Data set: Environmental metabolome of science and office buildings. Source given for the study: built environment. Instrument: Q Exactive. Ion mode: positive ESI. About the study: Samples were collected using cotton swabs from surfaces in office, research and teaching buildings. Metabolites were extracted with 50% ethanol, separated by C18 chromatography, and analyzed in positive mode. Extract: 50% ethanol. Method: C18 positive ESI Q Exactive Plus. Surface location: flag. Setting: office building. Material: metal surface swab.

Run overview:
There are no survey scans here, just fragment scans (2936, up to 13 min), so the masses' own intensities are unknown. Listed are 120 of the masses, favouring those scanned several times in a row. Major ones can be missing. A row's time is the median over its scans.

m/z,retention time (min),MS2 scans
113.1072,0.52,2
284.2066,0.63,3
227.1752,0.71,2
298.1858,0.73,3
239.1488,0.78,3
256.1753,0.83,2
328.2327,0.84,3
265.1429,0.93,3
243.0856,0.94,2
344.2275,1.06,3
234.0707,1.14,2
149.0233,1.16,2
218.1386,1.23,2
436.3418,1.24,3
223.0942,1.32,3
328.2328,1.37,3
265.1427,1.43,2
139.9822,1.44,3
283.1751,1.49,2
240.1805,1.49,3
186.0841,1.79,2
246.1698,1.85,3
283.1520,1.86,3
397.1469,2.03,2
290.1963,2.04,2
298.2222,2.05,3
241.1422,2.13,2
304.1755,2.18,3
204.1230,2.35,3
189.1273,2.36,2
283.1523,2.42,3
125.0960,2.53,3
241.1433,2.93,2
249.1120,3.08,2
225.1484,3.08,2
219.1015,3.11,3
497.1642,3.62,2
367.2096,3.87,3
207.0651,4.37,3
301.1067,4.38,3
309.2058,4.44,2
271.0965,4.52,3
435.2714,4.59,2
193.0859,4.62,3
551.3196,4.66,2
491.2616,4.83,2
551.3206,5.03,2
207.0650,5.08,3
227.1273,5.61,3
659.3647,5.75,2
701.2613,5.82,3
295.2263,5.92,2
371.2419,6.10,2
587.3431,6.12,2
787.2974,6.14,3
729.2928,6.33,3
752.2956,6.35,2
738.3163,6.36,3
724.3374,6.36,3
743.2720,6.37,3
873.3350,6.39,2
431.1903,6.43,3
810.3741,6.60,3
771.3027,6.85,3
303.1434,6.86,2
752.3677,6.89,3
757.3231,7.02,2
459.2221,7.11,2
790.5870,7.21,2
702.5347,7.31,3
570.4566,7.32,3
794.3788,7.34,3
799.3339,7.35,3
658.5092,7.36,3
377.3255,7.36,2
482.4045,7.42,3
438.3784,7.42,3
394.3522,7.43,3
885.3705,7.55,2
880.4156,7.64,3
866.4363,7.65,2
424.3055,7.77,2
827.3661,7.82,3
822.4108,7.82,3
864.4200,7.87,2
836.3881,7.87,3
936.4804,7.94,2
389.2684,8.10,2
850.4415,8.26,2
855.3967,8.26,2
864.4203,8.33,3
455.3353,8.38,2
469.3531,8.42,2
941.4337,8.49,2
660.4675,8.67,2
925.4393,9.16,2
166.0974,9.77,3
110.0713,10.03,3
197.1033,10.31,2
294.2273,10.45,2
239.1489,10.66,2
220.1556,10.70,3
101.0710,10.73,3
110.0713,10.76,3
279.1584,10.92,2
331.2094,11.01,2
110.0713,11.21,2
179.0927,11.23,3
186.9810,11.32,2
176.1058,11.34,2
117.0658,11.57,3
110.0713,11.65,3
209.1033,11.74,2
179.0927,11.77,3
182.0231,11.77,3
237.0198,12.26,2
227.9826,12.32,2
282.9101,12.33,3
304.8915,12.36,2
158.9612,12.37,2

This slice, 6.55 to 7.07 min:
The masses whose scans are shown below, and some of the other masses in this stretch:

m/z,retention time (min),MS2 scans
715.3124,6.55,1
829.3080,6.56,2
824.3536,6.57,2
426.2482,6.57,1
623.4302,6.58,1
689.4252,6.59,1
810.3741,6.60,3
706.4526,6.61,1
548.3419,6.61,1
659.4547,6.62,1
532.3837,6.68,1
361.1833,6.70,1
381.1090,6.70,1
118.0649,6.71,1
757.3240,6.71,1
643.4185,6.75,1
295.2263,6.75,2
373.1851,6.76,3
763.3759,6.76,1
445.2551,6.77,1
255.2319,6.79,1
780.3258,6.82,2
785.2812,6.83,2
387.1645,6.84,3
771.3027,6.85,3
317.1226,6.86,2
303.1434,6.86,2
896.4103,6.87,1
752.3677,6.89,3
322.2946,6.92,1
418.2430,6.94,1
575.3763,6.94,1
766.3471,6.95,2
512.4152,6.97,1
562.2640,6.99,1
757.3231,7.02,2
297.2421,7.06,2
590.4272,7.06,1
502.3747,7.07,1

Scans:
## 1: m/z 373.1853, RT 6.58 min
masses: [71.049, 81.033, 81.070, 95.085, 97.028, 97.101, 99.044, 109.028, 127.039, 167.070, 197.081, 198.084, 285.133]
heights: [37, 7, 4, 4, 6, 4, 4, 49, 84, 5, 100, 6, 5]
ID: Tentative composition C18H29O8+. Estimated probability 0.81.
Peak assignments:
285.133 C14H21O6+
197.081 C10H13O4+
167.070 C9H11O3+
127.039 C6H7O3+
109.028 C6H5O2+
99.044 C5H7O2+
97.101 C7H13+
97.028 C5H5O2+
95.085 C7H11+
81.070 C6H9+
81.033 C5H5O+
71.049 C4H7O+

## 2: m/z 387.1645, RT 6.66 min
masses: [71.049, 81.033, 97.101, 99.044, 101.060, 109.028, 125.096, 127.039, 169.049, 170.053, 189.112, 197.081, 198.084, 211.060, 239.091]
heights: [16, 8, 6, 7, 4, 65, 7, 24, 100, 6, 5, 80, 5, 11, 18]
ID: Tentative composition C18H27O9+. Estimated probability 0.66.
Peak assignments:
239.091 C12H15O5+
211.060 C10H11O5+
197.081 C10H13O4+
189.112 C9H17O4+
169.049 C8H9O4+
127.039 C6H7O3+
125.096 C8H13O+
109.028 C6H5O2+
101.060 C5H9O2+
99.044 C5H7O2+
97.101 C7H13+
81.033 C5H5O+
71.049 C4H7O+
Structure candidates for C18H28O10 [M+H-H2O]+, most likely first:
0.04 CC(=O)OCC1OC(O)C(OC(=O)C(C)C)C(OC(=O)C(C)C)C1OC(C)=O (in silico)
0.03 CC(=O)OCC1OC(O)C(OC(C)=O)C(OC(=O)C(C)C)C1OC(=O)C(C)C (in silico)
0.03 CC(=O)OCC1OC(O)C(OC(=O)C(C)C)C(OC(C)=O)C1OC(=O)C(C)C (in silico)
0.90 none of these

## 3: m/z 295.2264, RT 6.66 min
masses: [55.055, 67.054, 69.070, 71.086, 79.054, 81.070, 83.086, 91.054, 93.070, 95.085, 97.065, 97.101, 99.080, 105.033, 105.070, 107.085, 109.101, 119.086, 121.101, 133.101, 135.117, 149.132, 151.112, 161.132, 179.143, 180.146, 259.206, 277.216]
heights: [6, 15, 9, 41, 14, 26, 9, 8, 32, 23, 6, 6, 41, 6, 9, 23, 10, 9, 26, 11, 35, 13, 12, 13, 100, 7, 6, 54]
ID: Ion C18H31O3+, likely [M+H]+ of C18H30O3; structure open. Estimated probability 0.91.
Peak assignments:
277.216 C18H29O2+
259.206 C18H27O+
179.143 C12H19O+
161.132 C12H17+
151.112 C10H15O+
149.132 C11H17+
135.117 C10H15+
133.101 C10H13+
121.101 C9H13+
119.086 C9H11+
109.101 C8H13+
107.085 C8H11+
105.070 C8H9+
105.033 C7H5O+
99.080 C6H11O+
97.101 C7H13+
97.065 C6H9O+
95.085 C7H11+
93.070 C7H9+
91.054 C7H7+
83.086 C6H11+
81.070 C6H9+
79.054 C6H7+
71.086 C5H11+
69.070 C5H9+
67.054 C5H7+
55.055 C4H7+

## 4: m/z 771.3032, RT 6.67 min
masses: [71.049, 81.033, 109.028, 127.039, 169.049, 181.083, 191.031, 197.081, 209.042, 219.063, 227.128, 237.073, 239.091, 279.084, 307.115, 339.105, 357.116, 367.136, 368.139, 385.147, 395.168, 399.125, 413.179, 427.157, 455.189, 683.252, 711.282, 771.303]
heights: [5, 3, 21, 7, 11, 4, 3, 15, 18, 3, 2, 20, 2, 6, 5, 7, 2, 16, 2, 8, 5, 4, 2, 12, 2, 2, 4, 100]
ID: Ion C34H52NaO18+, likely [M+Na]+ of C34H52O18; structure open. Estimated probability 0.91.
Peak assignments:
771.303 precursor
711.282 C32H48NaO16+
683.252 C30H44NaO16+
455.189 C20H32NaO10+
427.157 C18H28NaO10+
413.179 C18H30NaO9+
399.125 C16H24NaO10+
395.168 C18H28NaO8+
385.147 C16H26NaO9+
367.136 C16H24NaO8+
357.116 C14H22NaO9+
339.105 C14H20NaO8+
307.115 C14H20NaO6+
279.084 C12H16NaO6+
239.091 C12H15O5+
237.073 C10H14NaO5+
227.128 C12H19O4+
219.063 C10H12NaO4+
209.042 C8H10NaO5+
197.081 C10H13O4+
191.031 C8H8NaO4+
181.083 C8H14NaO3+
169.049 C8H9O4+
127.039 C6H7O3+
109.028 C6H5O2+
81.033 C5H5O+
71.049 C4H7O+

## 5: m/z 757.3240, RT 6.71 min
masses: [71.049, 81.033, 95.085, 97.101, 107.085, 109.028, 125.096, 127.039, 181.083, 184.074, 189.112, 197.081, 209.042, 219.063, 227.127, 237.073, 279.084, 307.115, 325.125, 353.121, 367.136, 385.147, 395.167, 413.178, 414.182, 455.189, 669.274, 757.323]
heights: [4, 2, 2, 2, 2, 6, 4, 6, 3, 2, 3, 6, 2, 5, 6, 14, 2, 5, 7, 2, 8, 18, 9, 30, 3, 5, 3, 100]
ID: Fragments with one fitting formula: 127.039 C6H7O3+, 125.096 C8H13O+, 109.028 C6H5O2+, 107.085 C8H11+, 97.101 C7H13+, 95.085 C7H11+, 81.033 C5H5O+, 71.049 C4H7O+. Tentative formulas, best first: C34H54NaO17+ 0.09. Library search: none.

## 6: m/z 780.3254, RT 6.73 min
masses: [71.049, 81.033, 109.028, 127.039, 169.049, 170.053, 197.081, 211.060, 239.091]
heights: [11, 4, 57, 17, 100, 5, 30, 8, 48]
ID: Ion C34H54NO19+, likely [M+NH4]+ of C34H50O19; structure open. Estimated probability 0.94.
Peak assignments:
239.091 C12H15O5+
211.060 C10H11O5+
197.081 C10H13O4+
169.049 C8H9O4+
127.039 C6H7O3+
109.028 C6H5O2+
81.033 C5H5O+
71.049 C4H7O+
Structure candidates for C34H50O19 [M+NH4]+, most likely first:
0.21 CC(=O)OC1C(COC(=O)C(C)C)OC(OC2(COC(=O)C(C)C)OC(COC(=O)C(C)C)C(OC(C)=O)C2OC(C)=O)C(OC(C)=O)C1OC(C)=O
0.79 none of these

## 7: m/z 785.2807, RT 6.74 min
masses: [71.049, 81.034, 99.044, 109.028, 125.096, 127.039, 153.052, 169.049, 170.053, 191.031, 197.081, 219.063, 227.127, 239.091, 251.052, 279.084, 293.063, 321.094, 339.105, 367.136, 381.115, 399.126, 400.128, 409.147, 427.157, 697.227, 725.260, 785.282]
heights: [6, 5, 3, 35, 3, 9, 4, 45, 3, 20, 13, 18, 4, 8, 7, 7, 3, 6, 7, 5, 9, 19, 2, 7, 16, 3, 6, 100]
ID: Elutes with scan 6, and together they fit one molecule, C34H50O19, as [M+NH4]+ there and [M+Na]+ here. So this ion is probably C34H50NaO19+.
Peak assignments:
785.282 precursor
725.260 C32H46NaO17+
427.157 C18H28NaO10+
409.147 C18H26NaO9+
399.126 C16H24NaO10+
381.115 C16H22NaO9+
367.136 C16H24NaO8+
339.105 C14H20NaO8+
321.094 C14H18NaO7+
293.063 C12H14NaO7+
279.084 C12H16NaO6+
251.052 C10H12NaO6+
239.091 C12H15O5+
227.127 C12H19O4+
219.063 C10H12NaO4+
197.081 C10H13O4+
191.031 C8H8NaO4+
169.049 C8H9O4+
153.052 C6H10NaO3+
127.039 C6H7O3+
125.096 C8H13O+
109.028 C6H5O2+
99.044 C5H7O2+
81.034 C5H5O+
71.049 C4H7O+

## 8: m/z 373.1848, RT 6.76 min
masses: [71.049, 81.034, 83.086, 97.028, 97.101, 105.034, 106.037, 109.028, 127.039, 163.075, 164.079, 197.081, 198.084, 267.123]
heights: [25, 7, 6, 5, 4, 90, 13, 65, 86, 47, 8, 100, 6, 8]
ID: Tentative composition C18H29O8+. Estimated probability 0.81.
Peak assignments:
267.123 C14H19O5+
197.081 C10H13O4+
163.075 C10H11O2+
127.039 C6H7O3+
109.028 C6H5O2+
105.034 C7H5O+
97.101 C7H13+
97.028 C5H5O2+
83.086 C6H11+
81.034 C5H5O+
71.049 C4H7O+

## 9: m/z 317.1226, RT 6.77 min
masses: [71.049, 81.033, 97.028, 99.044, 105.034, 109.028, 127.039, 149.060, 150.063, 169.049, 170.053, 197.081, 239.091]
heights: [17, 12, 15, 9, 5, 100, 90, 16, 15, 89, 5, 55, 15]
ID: The ion is C14H21O8+. Estimated probability 0.94.
Peak assignments:
239.091 C12H15O5+
197.081 C10H13O4+
169.049 C8H9O4+
149.060 C9H9O2+
127.039 C6H7O3+
109.028 C6H5O2+
105.034 C7H5O+
99.044 C5H7O2+
97.028 C5H5O2+
81.033 C5H5O+
71.049 C4H7O+

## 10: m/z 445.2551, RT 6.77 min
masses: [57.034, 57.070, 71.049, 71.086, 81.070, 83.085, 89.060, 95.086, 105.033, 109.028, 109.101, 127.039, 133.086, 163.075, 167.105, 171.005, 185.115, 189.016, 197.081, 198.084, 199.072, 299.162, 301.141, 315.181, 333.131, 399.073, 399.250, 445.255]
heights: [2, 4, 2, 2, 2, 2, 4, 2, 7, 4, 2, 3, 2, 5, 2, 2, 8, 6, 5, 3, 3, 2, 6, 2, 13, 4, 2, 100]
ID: Tentative composition C24H38NaO6+. Estimated probability 0.59.
Peak assignments:
445.255 precursor
399.250 C23H36NaO4+
333.131 C16H22NaO6+
315.181 C16H27O6+
301.141 C16H22NaO4+
299.162 C17H24NaO3+
197.081 C10H13O4+
189.016 C8H6NaO4+
185.115 C8H18NaO3+
167.105 C8H16NaO2+
163.075 C10H11O2+
127.039 C6H7O3+
109.101 C8H13+
109.028 C6H5O2+
105.033 C7H5O+
95.086 C7H11+
83.085 C6H11+
81.070 C6H9+
71.086 C5H11+
71.049 C4H7O+
57.070 C4H9+
57.034 C3H5O+

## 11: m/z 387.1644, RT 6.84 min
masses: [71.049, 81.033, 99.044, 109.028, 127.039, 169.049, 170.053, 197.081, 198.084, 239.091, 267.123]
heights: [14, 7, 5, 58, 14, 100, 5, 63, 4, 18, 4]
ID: Tentative composition C18H27O9+. Estimated probability 0.66.
Peak assignments:
267.123 C14H19O5+
239.091 C12H15O5+
197.081 C10H13O4+
169.049 C8H9O4+
127.039 C6H7O3+
109.028 C6H5O2+
99.044 C5H7O2+
81.033 C5H5O+
71.049 C4H7O+
Structure candidates for C18H28O10 [M+H-H2O]+, most likely first:
0.04 CC(=O)OCC1OC(O)C(OC(=O)C(C)C)C(OC(=O)C(C)C)C1OC(C)=O (in silico)
0.03 CC(=O)OCC1OC(O)C(OC(C)=O)C(OC(=O)C(C)C)C1OC(=O)C(C)C (in silico)
0.03 CC(=O)OCC1OC(O)C(OC(=O)C(C)C)C(OC(C)=O)C1OC(=O)C(C)C (in silico)
0.90 none of these

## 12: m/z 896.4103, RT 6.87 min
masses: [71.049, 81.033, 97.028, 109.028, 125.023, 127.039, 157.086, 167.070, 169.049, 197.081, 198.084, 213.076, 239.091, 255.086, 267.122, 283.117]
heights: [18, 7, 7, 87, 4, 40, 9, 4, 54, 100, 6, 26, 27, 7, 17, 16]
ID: Fragments with one fitting formula: 169.049 C8H9O4+, 157.086 C8H13O3+, 127.039 C6H7O3+, 109.028 C6H5O2+, 97.028 C5H5O2+, 81.033 C5H5O+, 71.049 C4H7O+. No formula scored well. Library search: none.

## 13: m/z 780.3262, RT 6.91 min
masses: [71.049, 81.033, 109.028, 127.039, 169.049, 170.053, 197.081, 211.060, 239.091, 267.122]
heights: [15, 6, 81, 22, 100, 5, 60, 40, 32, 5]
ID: Ion C34H54NO19+, likely [M+NH4]+ of C34H50O19; structure open. Estimated probability 0.94.
Peak assignments:
267.122 C14H19O5+
239.091 C12H15O5+
211.060 C10H11O5+
197.081 C10H13O4+
169.049 C8H9O4+
127.039 C6H7O3+
109.028 C6H5O2+
81.033 C5H5O+
71.049 C4H7O+
Structure candidates for C34H50O19 [M+NH4]+, most likely first:
0.21 CC(=O)OC1C(COC(=O)C(C)C)OC(OC2(COC(=O)C(C)C)OC(COC(=O)C(C)C)C(OC(C)=O)C2OC(C)=O)C(OC(C)=O)C1OC(C)=O
0.79 none of these

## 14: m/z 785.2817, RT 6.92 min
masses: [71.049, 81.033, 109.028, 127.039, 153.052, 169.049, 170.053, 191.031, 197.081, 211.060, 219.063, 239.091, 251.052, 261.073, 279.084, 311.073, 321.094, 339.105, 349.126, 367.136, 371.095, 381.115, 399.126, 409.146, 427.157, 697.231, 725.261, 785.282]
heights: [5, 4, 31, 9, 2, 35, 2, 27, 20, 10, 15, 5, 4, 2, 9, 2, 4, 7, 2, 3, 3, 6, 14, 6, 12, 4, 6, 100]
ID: Appears at about the same time as scan 6, and together they fit one molecule, C34H50O19, as [M+NH4]+ there and [M+Na]+ here. So this ion is probably C34H50NaO19+.
Peak assignments:
785.282 precursor
725.261 C32H46NaO17+
427.157 C18H28NaO10+
409.146 C18H26NaO9+
399.126 C16H24NaO10+
381.115 C16H22NaO9+
371.095 C14H20NaO10+
367.136 C16H24NaO8+
349.126 C16H22NaO7+
339.105 C14H20NaO8+
321.094 C14H18NaO7+
311.073 C12H16NaO8+
279.084 C12H16NaO6+
261.073 C12H14NaO5+
251.052 C10H12NaO6+
239.091 C12H15O5+
219.063 C10H12NaO4+
211.060 C10H11O5+
197.081 C10H13O4+
191.031 C8H8NaO4+
169.049 C8H9O4+
153.052 C6H10NaO3+
127.039 C6H7O3+
109.028 C6H5O2+
81.033 C5H5O+
71.049 C4H7O+

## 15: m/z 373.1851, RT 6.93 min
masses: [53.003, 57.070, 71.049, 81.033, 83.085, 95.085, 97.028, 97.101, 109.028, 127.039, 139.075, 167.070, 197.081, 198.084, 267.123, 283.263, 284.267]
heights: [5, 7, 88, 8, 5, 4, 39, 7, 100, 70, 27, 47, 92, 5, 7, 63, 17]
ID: Tentative composition C18H29O8+. Estimated probability 0.81.
Peak assignments:
267.123 C14H19O5+
197.081 C10H13O4+
167.070 C9H11O3+
139.075 C8H11O2+
127.039 C6H7O3+
109.028 C6H5O2+
97.101 C7H13+
97.028 C5H5O2+
95.085 C7H11+
83.085 C6H11+
81.033 C5H5O+
71.049 C4H7O+
57.070 C4H9+
53.003 C3HO+

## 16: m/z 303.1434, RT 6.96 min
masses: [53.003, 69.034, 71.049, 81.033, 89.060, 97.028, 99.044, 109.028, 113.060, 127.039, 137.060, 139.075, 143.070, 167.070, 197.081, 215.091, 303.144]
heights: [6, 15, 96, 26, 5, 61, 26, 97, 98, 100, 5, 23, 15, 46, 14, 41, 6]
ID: The ion is C14H23O7+. Estimated probability 0.99.
Peak assignments:
303.144 precursor
215.091 C10H15O5+
197.081 C10H13O4+
167.070 C9H11O3+
143.070 C7H11O3+
139.075 C8H11O2+
137.060 C8H9O2+
127.039 C6H7O3+
113.060 C6H9O2+
109.028 C6H5O2+
99.044 C5H7O2+
97.028 C5H5O2+
89.060 C4H9O2+
81.033 C5H5O+
71.049 C4H7O+
69.034 C4H5O+
53.003 C3HO+

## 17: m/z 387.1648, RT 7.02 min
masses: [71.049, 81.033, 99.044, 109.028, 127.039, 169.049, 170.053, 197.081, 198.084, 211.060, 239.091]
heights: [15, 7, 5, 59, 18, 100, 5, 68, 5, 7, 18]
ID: Tentative composition C18H27O9+. Estimated probability 0.66.
Peak assignments:
239.091 C12H15O5+
211.060 C10H11O5+
197.081 C10H13O4+
169.049 C8H9O4+
127.039 C6H7O3+
109.028 C6H5O2+
99.044 C5H7O2+
81.033 C5H5O+
71.049 C4H7O+
Structure candidates for C18H28O10 [M+H-H2O]+, most likely first:
0.04 CC(=O)OCC1OC(O)C(OC(=O)C(C)C)C(OC(=O)C(C)C)C1OC(C)=O (in silico)
0.03 CC(=O)OCC1OC(O)C(OC(C)=O)C(OC(=O)C(C)C)C1OC(=O)C(C)C (in silico)
0.03 CC(=O)OCC1OC(O)C(OC(=O)C(C)C)C(OC(C)=O)C1OC(=O)C(C)C (in silico)
0.90 none of these

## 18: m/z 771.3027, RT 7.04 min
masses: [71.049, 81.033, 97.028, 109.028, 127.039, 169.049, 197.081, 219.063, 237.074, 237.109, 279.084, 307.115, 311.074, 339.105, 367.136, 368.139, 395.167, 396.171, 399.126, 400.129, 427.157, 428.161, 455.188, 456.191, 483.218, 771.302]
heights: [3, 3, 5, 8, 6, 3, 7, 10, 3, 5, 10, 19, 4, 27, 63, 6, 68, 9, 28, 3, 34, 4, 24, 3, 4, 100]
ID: Ion C34H52NaO18+, likely [M+Na]+ of C34H52O18; structure open. This scan alone may not settle the call. Estimated probability 0.72.
Peak assignments:
771.302 precursor
483.218 C22H36NaO10+
455.188 C20H32NaO10+
427.157 C18H28NaO10+
399.126 C16H24NaO10+
395.167 C18H28NaO8+
367.136 C16H24NaO8+
339.105 C14H20NaO8+
311.074 C12H16NaO8+
307.115 C14H20NaO6+
279.084 C12H16NaO6+
237.109 C11H18NaO4+
237.074 C10H14NaO5+
219.063 C10H12NaO4+
197.081 C10H13O4+
169.049 C8H9O4+
127.039 C6H7O3+
109.028 C6H5O2+
97.028 C5H5O2+
81.033 C5H5O+
71.049 C4H7O+

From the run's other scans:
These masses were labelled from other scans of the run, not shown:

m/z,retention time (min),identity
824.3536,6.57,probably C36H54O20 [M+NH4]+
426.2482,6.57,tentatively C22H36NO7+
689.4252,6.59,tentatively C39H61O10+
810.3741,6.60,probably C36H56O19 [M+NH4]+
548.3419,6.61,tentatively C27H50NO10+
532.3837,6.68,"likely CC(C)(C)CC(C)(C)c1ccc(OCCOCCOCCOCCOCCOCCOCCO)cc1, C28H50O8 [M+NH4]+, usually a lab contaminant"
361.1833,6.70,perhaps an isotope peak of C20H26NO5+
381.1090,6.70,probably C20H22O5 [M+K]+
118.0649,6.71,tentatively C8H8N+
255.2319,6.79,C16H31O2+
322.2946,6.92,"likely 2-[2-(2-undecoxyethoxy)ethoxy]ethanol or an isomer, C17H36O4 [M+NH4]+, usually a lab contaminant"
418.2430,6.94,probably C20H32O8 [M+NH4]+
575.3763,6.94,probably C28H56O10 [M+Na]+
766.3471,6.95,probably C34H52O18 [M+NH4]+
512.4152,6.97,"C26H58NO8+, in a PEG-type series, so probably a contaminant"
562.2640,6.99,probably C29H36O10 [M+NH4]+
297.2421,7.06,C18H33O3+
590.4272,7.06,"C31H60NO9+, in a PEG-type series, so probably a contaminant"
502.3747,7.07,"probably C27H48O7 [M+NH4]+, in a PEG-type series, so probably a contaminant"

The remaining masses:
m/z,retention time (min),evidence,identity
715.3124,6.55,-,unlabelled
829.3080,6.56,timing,probably [M+Na]+ of the molecule that gives 824.3536 (C36H54O20)
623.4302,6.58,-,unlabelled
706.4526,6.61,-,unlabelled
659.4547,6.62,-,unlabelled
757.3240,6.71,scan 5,unlabelled
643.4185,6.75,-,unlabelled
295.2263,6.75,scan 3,probably C18H30O3 [M+H]+
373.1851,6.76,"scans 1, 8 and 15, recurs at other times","tentatively C18H29O8+ (perhaps background, or a peak's tail)"
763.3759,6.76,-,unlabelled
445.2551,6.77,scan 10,tentatively C24H38NaO6+
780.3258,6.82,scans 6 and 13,probably C34H50O19 [M+NH4]+
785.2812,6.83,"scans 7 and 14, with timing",probably [M+Na]+ of the molecule that gives 780.3258 (C34H50O19)
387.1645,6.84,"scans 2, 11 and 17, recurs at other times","tentatively C18H27O9+ (perhaps background, or a peak's tail)"
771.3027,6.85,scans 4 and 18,probably C34H52O18 [M+Na]+
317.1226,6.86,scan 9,C14H21O8+
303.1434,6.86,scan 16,C14H23O7+
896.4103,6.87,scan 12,unlabelled
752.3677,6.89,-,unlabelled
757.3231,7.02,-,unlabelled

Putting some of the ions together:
- At 6.57 min, 2 masses probably come from one molecule, C36H54O20: 824.3536 [M+NH4]+ and 829.3080 [M+Na]+.
- At 6.82 min, 2 masses probably come from one molecule, C34H50O19: 780.3258 [M+NH4]+ and 785.2812 [M+Na]+.